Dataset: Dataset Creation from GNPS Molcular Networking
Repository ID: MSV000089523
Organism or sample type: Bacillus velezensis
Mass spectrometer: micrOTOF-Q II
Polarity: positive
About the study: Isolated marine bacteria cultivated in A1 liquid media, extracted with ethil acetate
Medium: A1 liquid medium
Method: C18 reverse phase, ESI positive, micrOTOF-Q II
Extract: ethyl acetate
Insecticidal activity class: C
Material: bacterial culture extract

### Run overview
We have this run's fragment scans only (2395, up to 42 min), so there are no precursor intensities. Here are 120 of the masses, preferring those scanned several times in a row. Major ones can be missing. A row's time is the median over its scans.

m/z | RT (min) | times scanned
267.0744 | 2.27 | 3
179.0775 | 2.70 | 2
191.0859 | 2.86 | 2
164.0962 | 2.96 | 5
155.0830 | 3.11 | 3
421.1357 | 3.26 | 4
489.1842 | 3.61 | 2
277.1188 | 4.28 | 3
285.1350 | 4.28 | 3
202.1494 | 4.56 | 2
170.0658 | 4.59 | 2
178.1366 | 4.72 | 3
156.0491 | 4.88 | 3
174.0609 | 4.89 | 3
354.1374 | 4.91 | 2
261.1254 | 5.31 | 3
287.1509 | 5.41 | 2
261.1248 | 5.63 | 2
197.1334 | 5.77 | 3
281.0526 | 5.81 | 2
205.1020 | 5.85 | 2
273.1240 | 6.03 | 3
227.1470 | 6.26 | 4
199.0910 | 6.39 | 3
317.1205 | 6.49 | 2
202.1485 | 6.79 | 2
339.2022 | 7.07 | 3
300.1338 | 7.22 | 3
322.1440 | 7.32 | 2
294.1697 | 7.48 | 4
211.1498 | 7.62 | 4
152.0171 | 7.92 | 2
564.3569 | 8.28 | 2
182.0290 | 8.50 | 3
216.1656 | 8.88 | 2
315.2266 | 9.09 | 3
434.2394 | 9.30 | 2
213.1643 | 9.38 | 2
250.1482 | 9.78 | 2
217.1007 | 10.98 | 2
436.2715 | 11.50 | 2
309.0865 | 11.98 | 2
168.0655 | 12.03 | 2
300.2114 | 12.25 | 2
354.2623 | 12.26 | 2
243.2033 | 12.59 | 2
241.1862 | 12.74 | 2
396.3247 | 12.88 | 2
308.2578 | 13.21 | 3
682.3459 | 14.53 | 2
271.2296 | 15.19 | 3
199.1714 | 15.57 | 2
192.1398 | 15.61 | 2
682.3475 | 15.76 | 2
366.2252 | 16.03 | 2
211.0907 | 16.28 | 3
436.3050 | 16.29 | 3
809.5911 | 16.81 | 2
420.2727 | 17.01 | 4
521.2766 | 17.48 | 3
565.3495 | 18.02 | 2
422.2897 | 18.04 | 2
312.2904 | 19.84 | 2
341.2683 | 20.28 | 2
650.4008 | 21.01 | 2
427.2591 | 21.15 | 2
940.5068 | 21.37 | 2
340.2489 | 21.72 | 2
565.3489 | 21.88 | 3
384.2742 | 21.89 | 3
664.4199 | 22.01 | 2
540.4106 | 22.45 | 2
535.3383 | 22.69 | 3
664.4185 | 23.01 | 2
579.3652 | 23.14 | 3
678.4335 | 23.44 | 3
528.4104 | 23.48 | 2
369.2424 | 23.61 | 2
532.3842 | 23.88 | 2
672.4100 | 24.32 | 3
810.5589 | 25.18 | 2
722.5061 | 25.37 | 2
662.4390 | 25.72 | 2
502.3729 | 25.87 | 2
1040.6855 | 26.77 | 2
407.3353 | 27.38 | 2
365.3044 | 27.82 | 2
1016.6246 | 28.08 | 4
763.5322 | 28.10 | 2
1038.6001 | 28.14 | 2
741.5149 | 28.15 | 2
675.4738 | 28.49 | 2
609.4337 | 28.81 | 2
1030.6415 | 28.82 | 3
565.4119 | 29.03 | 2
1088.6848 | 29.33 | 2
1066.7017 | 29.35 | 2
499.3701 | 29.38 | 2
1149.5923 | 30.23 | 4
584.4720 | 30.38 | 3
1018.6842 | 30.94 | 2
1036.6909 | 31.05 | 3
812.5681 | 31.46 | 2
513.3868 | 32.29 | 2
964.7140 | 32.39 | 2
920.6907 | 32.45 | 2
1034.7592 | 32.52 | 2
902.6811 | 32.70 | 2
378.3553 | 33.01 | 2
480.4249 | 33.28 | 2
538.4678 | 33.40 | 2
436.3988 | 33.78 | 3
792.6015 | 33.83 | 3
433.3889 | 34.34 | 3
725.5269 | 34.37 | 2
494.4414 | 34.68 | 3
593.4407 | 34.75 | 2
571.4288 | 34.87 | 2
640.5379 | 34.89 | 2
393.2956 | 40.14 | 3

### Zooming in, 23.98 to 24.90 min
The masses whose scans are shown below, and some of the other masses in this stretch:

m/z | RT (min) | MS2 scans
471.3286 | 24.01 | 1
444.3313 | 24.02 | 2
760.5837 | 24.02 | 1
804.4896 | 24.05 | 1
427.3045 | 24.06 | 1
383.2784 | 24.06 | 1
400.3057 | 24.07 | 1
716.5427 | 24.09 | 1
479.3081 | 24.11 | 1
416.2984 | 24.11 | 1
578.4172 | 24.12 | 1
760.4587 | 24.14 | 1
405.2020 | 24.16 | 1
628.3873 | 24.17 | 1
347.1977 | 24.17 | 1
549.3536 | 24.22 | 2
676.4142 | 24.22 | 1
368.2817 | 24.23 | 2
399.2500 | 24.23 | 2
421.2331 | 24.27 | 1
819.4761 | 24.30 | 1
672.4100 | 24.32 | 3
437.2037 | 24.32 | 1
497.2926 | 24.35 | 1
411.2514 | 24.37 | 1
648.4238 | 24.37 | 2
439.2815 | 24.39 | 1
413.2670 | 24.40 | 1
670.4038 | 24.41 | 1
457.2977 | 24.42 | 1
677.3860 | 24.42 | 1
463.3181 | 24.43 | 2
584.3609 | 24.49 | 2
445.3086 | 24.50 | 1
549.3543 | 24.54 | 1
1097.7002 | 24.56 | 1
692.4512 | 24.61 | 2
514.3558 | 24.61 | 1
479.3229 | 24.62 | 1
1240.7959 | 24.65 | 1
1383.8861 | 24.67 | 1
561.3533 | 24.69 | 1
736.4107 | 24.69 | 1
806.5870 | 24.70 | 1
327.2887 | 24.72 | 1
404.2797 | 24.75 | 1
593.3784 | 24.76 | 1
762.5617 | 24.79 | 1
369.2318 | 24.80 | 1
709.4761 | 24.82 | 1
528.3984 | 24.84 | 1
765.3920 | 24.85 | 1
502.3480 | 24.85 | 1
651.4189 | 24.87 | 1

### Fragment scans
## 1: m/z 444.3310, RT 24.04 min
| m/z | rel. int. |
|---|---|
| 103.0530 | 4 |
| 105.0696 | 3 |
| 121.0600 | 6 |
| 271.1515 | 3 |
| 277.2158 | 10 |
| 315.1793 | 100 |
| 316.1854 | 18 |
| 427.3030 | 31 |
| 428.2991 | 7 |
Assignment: [M+NH4]+ of C24H42O6, probably CC(C)(C)CC(C)(C)c1ccc(OCCOCCOCCOCCOCCO)cc1.
Structure candidates for C24H42O6 [M+NH4]+, most likely first: CC(C)(C)CC(C)(C)c1ccc(OCCOCCOCCOCCOCCO)cc1 0.74; none of these 0.26
Peaks: 428.2991: C23H42NO6+ (loss of CH4); 427.3030: C24H43O6+ (loss of NH3); 315.1793: C16H27O6+ (*c1ccc(OCCOCCOCCOCCOCCO)cc1)

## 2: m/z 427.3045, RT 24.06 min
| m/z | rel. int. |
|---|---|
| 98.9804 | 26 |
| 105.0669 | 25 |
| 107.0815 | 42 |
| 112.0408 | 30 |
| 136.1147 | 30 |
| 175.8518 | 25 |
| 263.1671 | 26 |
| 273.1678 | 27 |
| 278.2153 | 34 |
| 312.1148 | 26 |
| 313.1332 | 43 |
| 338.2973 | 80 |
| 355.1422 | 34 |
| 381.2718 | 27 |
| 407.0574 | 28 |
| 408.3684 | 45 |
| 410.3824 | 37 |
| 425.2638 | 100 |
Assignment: Elutes with scan 1, and together they fit one molecule, C24H42O6, as [M+NH4]+ there and [M+H]+ here. That would make the ion C24H43O6+.

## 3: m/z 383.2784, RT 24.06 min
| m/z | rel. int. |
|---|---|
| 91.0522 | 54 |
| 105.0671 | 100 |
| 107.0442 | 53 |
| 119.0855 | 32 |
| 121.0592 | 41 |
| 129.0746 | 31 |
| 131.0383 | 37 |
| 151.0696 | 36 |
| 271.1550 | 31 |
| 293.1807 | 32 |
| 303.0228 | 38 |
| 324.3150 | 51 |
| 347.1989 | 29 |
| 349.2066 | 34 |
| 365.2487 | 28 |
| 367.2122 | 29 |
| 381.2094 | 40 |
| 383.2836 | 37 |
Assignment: Unknown.

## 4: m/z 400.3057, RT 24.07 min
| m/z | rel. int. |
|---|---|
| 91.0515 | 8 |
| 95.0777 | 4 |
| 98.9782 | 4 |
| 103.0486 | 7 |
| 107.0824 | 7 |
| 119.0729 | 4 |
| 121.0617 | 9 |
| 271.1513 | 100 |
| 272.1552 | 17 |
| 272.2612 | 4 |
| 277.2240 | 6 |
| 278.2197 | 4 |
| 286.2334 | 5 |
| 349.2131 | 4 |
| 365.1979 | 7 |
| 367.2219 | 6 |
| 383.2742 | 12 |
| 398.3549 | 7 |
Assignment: C22H42NO5+; most likely C22H38O5 as [M+NH4]+. No structure assigned. This scan alone may not settle the call.
Structure candidates for C22H38O5 [M+NH4]+, most likely first: Triton X-45(n=4), CC(C)(C)CC(C)(C)c1ccc(OCCOCCOCCOCCO)cc1 0.42; CCCCCC(C)(C)c1ccc(OCCOCCOCCOCCO)cc1 0.03; none of these 0.55
Peaks: 383.2742: C22H39O5+ (loss of NH3); 286.2334: C16H32NO3+ (loss of C6H10O2); 271.1513: C14H23O5+ (loss of C8H19N)

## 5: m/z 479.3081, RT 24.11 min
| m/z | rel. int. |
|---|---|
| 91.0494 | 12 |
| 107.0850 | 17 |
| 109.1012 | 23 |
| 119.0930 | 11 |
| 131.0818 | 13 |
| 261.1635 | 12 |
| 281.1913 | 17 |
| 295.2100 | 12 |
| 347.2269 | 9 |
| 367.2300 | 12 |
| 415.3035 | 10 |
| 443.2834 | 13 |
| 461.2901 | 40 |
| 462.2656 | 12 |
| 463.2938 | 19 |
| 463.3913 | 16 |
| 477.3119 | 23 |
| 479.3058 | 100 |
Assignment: Losses from the precursor: 2 H2O to 443.2834. Fragments with one fitting formula: 109.1012 C8H13+.

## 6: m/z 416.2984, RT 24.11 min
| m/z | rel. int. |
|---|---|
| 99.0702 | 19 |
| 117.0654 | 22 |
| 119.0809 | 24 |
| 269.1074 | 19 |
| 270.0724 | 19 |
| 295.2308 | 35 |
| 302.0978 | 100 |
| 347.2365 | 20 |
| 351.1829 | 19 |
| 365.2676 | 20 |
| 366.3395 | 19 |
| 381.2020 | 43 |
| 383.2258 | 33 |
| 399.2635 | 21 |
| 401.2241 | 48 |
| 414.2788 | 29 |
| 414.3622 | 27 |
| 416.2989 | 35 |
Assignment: No annotation.

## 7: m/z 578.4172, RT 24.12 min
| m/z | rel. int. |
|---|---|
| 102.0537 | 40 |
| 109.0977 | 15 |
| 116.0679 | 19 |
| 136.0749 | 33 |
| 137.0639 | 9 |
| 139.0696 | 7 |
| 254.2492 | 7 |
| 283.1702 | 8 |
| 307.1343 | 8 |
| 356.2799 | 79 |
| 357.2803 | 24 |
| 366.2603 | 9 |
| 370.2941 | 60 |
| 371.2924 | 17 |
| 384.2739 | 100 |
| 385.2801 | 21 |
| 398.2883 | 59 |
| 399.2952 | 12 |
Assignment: Tentative formulas, best first: C32H56N3O6+, score 0.16. Fragments with one fitting formula: 102.0537 C4H8NO2+.

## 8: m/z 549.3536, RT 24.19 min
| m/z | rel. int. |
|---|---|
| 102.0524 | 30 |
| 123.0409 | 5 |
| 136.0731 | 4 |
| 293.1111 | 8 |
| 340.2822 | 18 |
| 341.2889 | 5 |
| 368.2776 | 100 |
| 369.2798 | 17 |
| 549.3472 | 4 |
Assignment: C30H49N2O7+; most likely C30H48N2O7 as [M+H]+. No structure assigned.
Peaks: 549.3472: C30H49N2O7+ precursor; 368.2776: C21H38NO4+ (loss of C9H11NO3); 340.2822: C20H38NO3+; 293.1111: C14H17N2O5+; 123.0409: C2H7N2O4+

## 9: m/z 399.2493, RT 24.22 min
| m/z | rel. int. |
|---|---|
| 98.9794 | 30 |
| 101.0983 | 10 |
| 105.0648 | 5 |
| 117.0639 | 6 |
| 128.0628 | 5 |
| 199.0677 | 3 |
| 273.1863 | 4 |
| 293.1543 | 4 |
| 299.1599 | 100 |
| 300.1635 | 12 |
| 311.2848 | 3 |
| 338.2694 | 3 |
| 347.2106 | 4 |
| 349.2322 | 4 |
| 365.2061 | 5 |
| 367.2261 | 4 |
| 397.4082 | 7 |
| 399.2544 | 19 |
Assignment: Likely Tri(butoxyethyl)phosphate, CCCCOCCOP(=O)(OCCOCCCC)OCCOCCCC or a close isomer (C18H39O7P, [M+H]+).
Structure candidates for C18H39O7P [M+H]+, most likely first: Tri(butoxyethyl)phosphate, CCCCOCCOP(=O)(OCCOCCCC)OCCOCCCC 0.63; tris[1-(2-methylpropoxy)ethyl] phosphate, CC(C)COC(C)OP(=O)(OC(C)OCC(C)C)OC(C)OCC(C)C 0.09; none of these 0.28
Peaks: 365.2061: C17H34O6P+; 299.1599: C12H28O6P+ (loss of C6H12O)

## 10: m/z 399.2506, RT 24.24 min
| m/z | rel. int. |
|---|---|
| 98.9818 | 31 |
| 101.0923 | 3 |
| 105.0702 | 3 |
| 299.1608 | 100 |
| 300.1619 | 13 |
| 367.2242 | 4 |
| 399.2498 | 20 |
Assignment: [M+H]+ of C18H39O7P: Tri(butoxyethyl)phosphate, CCCCOCCOP(=O)(OCCOCCCC)OCCOCCCC, or an isomer much like it. Class: Organic phosphoric acids and derivatives.
Structure candidates for C18H39O7P [M+H]+, most likely first: Tri(butoxyethyl)phosphate, CCCCOCCOP(=O)(OCCOCCCC)OCCOCCCC 0.64; tris[1-(2-methylpropoxy)ethyl] phosphate, CC(C)COC(C)OP(=O)(OC(C)OCC(C)C)OC(C)OCC(C)C 0.10; none of these 0.26
Peaks: 399.2498: C18H40O7P+ precursor; 299.1608: C12H28O6P+ (loss of C6H12O)

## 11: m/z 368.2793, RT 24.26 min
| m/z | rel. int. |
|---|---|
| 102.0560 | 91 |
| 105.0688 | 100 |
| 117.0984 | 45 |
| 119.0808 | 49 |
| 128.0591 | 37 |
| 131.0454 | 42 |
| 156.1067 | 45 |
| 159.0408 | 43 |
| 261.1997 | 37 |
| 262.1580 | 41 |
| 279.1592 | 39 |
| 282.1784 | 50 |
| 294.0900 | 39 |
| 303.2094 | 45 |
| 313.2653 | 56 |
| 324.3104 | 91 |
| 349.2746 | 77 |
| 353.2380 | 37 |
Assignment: Best ion formula, uncertain: C21H38NO4+. Some main peaks are unassigned, so the spectrum may be mixed.

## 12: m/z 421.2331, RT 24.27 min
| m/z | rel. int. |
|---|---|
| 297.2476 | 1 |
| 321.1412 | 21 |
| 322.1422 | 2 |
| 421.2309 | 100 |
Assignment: Appears at about the same time as scan 9, and the two masses fit one molecule, C18H39O7P, as [M+H]+ there and [M+Na]+ here. C18H39O7P, seen as [M+Na]+; assigned to Tri(butoxyethyl)phosphate, CCCCOCCOP(=O)(OCCOCCCC)OCCOCCCC.
Structure candidates for C18H39O7P [M+Na]+, most likely first: Tri(butoxyethyl)phosphate, CCCCOCCOP(=O)(OCCOCCCC)OCCOCCCC 0.95; none of these 0.05
Peaks: 421.2309: C18H39NaO7P+ precursor; 321.1412: C12H27NaO6P+ (loss of C6H12O)

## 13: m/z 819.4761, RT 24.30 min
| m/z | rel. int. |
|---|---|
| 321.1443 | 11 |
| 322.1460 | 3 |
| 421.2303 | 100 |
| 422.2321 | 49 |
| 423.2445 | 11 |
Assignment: Elutes with scan 9, and the two masses fit one molecule, C18H39O7P, as [M+H]+ there and [2M+Na]+ here. The ion is then C36H78NaO14P2+.

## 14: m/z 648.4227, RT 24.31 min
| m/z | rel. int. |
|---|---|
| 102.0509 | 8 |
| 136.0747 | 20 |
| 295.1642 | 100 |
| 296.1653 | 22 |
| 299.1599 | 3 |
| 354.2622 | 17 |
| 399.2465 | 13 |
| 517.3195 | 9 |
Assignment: [M+H]+ of C35H57N3O8; a weak lead is CCCCCCCCCCCCCCCC(=O)NC(Cc1ccc(O)cc1)C(=O)NC(CC(=O)O)C(=O)NC(CC(C)C)C(=O)O or something close to it. Class: Polypeptides.
Peaks: 295.1642: C15H23N2O4+; 136.0747: C8H10NO+

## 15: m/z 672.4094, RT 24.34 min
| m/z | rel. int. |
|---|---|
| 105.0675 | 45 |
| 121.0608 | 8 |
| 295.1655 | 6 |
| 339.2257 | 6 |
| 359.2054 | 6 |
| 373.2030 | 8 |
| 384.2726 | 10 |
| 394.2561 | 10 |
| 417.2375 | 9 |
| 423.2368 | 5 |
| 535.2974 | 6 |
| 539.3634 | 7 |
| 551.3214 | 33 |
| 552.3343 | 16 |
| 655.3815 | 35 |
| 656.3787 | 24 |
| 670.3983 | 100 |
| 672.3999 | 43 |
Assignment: Tentative formulas, best first: C38H58NO9+, score 0.31. Losses from the precursor: NH3 to 655.3815.

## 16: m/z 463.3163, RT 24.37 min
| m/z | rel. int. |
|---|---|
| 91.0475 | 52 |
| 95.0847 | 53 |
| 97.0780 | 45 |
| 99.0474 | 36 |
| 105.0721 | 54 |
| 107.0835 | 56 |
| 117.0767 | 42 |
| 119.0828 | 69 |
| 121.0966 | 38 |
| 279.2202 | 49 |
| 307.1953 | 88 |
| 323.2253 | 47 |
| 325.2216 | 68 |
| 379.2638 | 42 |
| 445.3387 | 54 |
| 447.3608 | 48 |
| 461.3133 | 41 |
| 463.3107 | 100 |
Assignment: Not annotated.

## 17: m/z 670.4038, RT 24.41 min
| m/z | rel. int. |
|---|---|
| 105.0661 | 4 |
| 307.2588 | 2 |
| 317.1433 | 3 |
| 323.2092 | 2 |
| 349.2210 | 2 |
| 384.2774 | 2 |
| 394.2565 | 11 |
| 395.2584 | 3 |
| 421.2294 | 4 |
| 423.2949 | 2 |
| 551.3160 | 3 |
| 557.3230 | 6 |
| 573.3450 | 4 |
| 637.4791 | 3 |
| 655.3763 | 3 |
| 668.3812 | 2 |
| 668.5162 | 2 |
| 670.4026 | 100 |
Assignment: Comes out with scan 14, and together they fit one molecule, C35H57N3O8, as [M+H]+ there and [M+Na]+ here. The ion is then C35H57N3NaO8+.

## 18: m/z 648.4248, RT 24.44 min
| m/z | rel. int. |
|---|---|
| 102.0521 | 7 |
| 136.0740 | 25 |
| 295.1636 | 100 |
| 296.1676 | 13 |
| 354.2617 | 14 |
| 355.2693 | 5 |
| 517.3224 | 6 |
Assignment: [M+H]+ of C35H57N3O8; a weak lead is CCCCCCCCCCCCCCCC(=O)NC(Cc1ccc(O)cc1)C(=O)NC(CC(=O)O)C(=O)NC(CC(C)C)C(=O)O or something close to it. Class: Polypeptides.
Peaks: 517.3224: C29H45N2O6+ (loss of C6H13NO2); 295.1636: C15H23N2O4+; 136.0740: C8H10NO+

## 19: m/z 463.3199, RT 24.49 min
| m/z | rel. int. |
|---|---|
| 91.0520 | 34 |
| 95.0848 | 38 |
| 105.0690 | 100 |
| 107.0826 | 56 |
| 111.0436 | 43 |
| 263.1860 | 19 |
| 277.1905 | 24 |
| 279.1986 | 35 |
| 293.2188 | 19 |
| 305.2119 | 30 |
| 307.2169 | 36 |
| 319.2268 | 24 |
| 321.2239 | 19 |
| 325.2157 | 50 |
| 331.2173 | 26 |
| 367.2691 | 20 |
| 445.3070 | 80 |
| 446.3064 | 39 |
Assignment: Tentative formulas, best first: C23H47N2O5S+, score 0.21. Losses from the precursor: H2O to 445.3070.

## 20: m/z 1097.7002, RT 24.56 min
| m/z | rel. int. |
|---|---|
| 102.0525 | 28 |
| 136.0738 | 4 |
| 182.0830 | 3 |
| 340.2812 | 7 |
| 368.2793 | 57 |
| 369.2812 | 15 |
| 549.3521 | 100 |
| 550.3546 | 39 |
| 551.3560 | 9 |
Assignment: Ion formula C60H97N4O14+; adduct and structure open. Another ion of the same compound would help confirm this. Some main peaks are unassigned, so the spectrum may be mixed.

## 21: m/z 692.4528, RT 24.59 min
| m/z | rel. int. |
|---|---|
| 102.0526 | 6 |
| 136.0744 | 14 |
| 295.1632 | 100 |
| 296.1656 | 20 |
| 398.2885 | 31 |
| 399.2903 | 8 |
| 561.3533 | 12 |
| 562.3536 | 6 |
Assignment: Best ion formula, uncertain: C37H62N3O9+.
Peaks: 562.3536: C35H48NO5+; 295.1632: C15H23N2O4+; 136.0744: C8H10NO+; 102.0526: C4H8NO2+

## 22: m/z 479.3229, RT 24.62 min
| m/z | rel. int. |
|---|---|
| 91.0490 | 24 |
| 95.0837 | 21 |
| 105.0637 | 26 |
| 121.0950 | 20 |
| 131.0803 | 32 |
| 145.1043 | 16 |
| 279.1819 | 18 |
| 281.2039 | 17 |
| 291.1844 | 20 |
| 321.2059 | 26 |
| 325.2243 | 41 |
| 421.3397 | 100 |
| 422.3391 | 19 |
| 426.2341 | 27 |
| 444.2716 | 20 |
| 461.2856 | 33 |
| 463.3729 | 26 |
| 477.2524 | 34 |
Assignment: Fragments with one fitting formula: 121.0950 C4H13N2O2+, 105.0637 C3H9N2O2+.

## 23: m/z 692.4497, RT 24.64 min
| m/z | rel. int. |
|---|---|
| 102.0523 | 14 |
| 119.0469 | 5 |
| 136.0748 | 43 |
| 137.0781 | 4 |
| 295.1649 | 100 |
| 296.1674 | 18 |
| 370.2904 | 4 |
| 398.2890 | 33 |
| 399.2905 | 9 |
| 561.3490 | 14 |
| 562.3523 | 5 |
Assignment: Best ion formula, uncertain: C37H62N3O9+.
Peaks: 398.2890: C22H40NO5+; 136.0748: C8H10NO+

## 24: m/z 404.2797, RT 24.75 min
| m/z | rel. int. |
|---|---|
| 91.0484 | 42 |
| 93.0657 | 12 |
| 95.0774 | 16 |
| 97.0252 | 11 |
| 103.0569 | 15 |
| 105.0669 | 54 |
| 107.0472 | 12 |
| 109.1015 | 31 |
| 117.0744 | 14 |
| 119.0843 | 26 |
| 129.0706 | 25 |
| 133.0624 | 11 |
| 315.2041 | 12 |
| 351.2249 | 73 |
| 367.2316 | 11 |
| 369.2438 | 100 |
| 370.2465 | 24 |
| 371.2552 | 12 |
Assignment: C24H38NO4+; most likely C24H34O4 as [M+NH4]+. No structure assigned. Some main peaks are unassigned, so the spectrum may be mixed.

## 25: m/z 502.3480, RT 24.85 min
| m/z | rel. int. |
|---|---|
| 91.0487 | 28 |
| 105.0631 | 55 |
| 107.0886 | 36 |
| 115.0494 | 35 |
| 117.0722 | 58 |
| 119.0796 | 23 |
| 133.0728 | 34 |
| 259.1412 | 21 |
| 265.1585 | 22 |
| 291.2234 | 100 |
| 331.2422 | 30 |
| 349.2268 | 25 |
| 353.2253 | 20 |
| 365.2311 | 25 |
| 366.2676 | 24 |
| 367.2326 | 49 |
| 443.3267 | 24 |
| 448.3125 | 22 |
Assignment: Losses from the precursor: 3 H2O to 448.3125. Fragments with one fitting formula: 119.0796 C4H11N2O2+.

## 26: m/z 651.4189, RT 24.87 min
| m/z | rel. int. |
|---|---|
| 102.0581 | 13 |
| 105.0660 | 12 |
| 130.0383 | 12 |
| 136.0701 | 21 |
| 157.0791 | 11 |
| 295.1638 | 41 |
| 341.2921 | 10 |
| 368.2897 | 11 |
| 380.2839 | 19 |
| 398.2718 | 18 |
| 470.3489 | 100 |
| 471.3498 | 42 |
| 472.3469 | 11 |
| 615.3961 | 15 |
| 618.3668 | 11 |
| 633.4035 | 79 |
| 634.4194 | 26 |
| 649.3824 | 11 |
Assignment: Losses from the precursor: H2O to 633.4035, 2 H2O to 615.3961.

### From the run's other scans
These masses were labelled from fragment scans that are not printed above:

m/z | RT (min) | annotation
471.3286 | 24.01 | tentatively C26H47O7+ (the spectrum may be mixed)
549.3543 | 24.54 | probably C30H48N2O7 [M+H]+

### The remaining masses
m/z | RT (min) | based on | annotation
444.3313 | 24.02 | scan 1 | likely CC(C)(C)CC(C)(C)c1ccc(OCCOCCOCCOCCOCCO)cc1, C24H42O6 [M+NH4]+, usually a lab contaminant
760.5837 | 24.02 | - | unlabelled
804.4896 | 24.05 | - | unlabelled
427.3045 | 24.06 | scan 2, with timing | probably [M+H]+ of the molecule that gives 444.3313 (likely CC(C)(C)CC(C)(C)c1ccc(OCCOCCOCCOCCOCCO)cc1), usually a lab contaminant
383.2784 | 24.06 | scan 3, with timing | probably [M+H]+ of the molecule that gives 400.3057 (C22H38O5)
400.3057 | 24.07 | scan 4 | probably C22H38O5 [M+NH4]+
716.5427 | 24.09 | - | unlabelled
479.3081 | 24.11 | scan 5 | unlabelled
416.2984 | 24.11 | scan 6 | unlabelled
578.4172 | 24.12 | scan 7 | unlabelled
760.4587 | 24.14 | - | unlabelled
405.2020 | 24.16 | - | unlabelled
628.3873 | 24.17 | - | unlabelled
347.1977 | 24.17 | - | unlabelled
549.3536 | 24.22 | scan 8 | probably C30H48N2O7 [M+H]+
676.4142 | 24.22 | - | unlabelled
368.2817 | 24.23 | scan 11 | tentatively C21H38NO4+ (the spectrum may be mixed)
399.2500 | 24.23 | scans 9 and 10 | likely Tri(butoxyethyl)phosphate or an isomer, C18H39O7P [M+H]+, usually a lab contaminant
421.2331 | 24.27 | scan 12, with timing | probably [M+Na]+ of the molecule that gives 399.2500 (likely Tri(butoxyethyl)phosphate or an isomer), usually a lab contaminant
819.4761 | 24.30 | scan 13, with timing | probably [2M+Na]+ of the molecule that gives 399.2500 (likely Tri(butoxyethyl)phosphate or an isomer), usually a lab contaminant
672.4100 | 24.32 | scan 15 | unlabelled
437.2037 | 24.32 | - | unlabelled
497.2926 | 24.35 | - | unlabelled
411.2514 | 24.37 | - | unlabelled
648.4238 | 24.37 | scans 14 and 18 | tentatively CCCCCCCCCCCCCCCC(=O)NC(Cc1ccc(O)cc1)C(=O)NC(CC(=O)O)C(=O)NC(CC(C)C)C(=O)O or an isomer, C35H57N3O8 [M+H]+
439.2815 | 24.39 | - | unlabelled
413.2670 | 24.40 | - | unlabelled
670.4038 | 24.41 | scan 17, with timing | probably [M+Na]+ of the molecule that gives 648.4238 (C35H57N3O8)
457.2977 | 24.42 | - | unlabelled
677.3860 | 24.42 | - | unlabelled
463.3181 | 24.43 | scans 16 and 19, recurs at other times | unlabelled (perhaps background, or a peak's tail)
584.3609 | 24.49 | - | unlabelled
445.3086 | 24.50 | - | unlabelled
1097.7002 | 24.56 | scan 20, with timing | probably [2M+H]+ of the molecule that gives 549.3543 (C30H48N2O7)
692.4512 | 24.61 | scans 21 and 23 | tentatively C37H62N3O9+
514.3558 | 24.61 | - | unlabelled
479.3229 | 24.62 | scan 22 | unlabelled
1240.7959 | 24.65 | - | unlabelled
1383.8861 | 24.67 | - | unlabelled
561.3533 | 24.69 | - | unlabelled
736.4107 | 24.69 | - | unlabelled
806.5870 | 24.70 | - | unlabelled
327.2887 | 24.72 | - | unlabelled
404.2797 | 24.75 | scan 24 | probably C24H34O4 [M+NH4]+ (the spectrum may be mixed)
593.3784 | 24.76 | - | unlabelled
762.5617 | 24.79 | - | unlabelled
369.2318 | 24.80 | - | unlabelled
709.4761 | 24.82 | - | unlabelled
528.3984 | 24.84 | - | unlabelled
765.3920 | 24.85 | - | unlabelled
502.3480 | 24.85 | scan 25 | unlabelled
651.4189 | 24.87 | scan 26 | unlabelled

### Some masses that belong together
- At 24.02 min, 2 masses probably come from one molecule, likely CC(C)(C)CC(C)(C)c1ccc(OCCOCCOCCOCCOCCO)cc1 (C24H42O6), usually a lab contaminant: 444.3313 [M+NH4]+ and 427.3045 [M+H]+.
- At 24.07 min, 2 masses probably come from one molecule, C22H38O5: 400.3057 [M+NH4]+ and 383.2784 [M+H]+.
- At 24.23 min, 3 masses probably come from one molecule, likely Tri(butoxyethyl)phosphate or an isomer (C18H39O7P), usually a lab contaminant: 399.2500 [M+H]+, 421.2331 [M+Na]+ and 819.4761 [2M+Na]+.
- At 24.37 min, 2 masses probably come from one molecule, tentatively CCCCCCCCCCCCCCCC(=O)NC(Cc1ccc(O)cc1)C(=O)NC(CC(=O)O)C(=O)NC(CC(C)C)C(=O)O or an isomer (C35H57N3O8): 648.4238 [M+H]+ and 670.4038 [M+Na]+.
- At 24.54 min, 2 masses probably come from one molecule, C30H48N2O7: 549.3543 [M+H]+ and 1097.7002 [2M+H]+.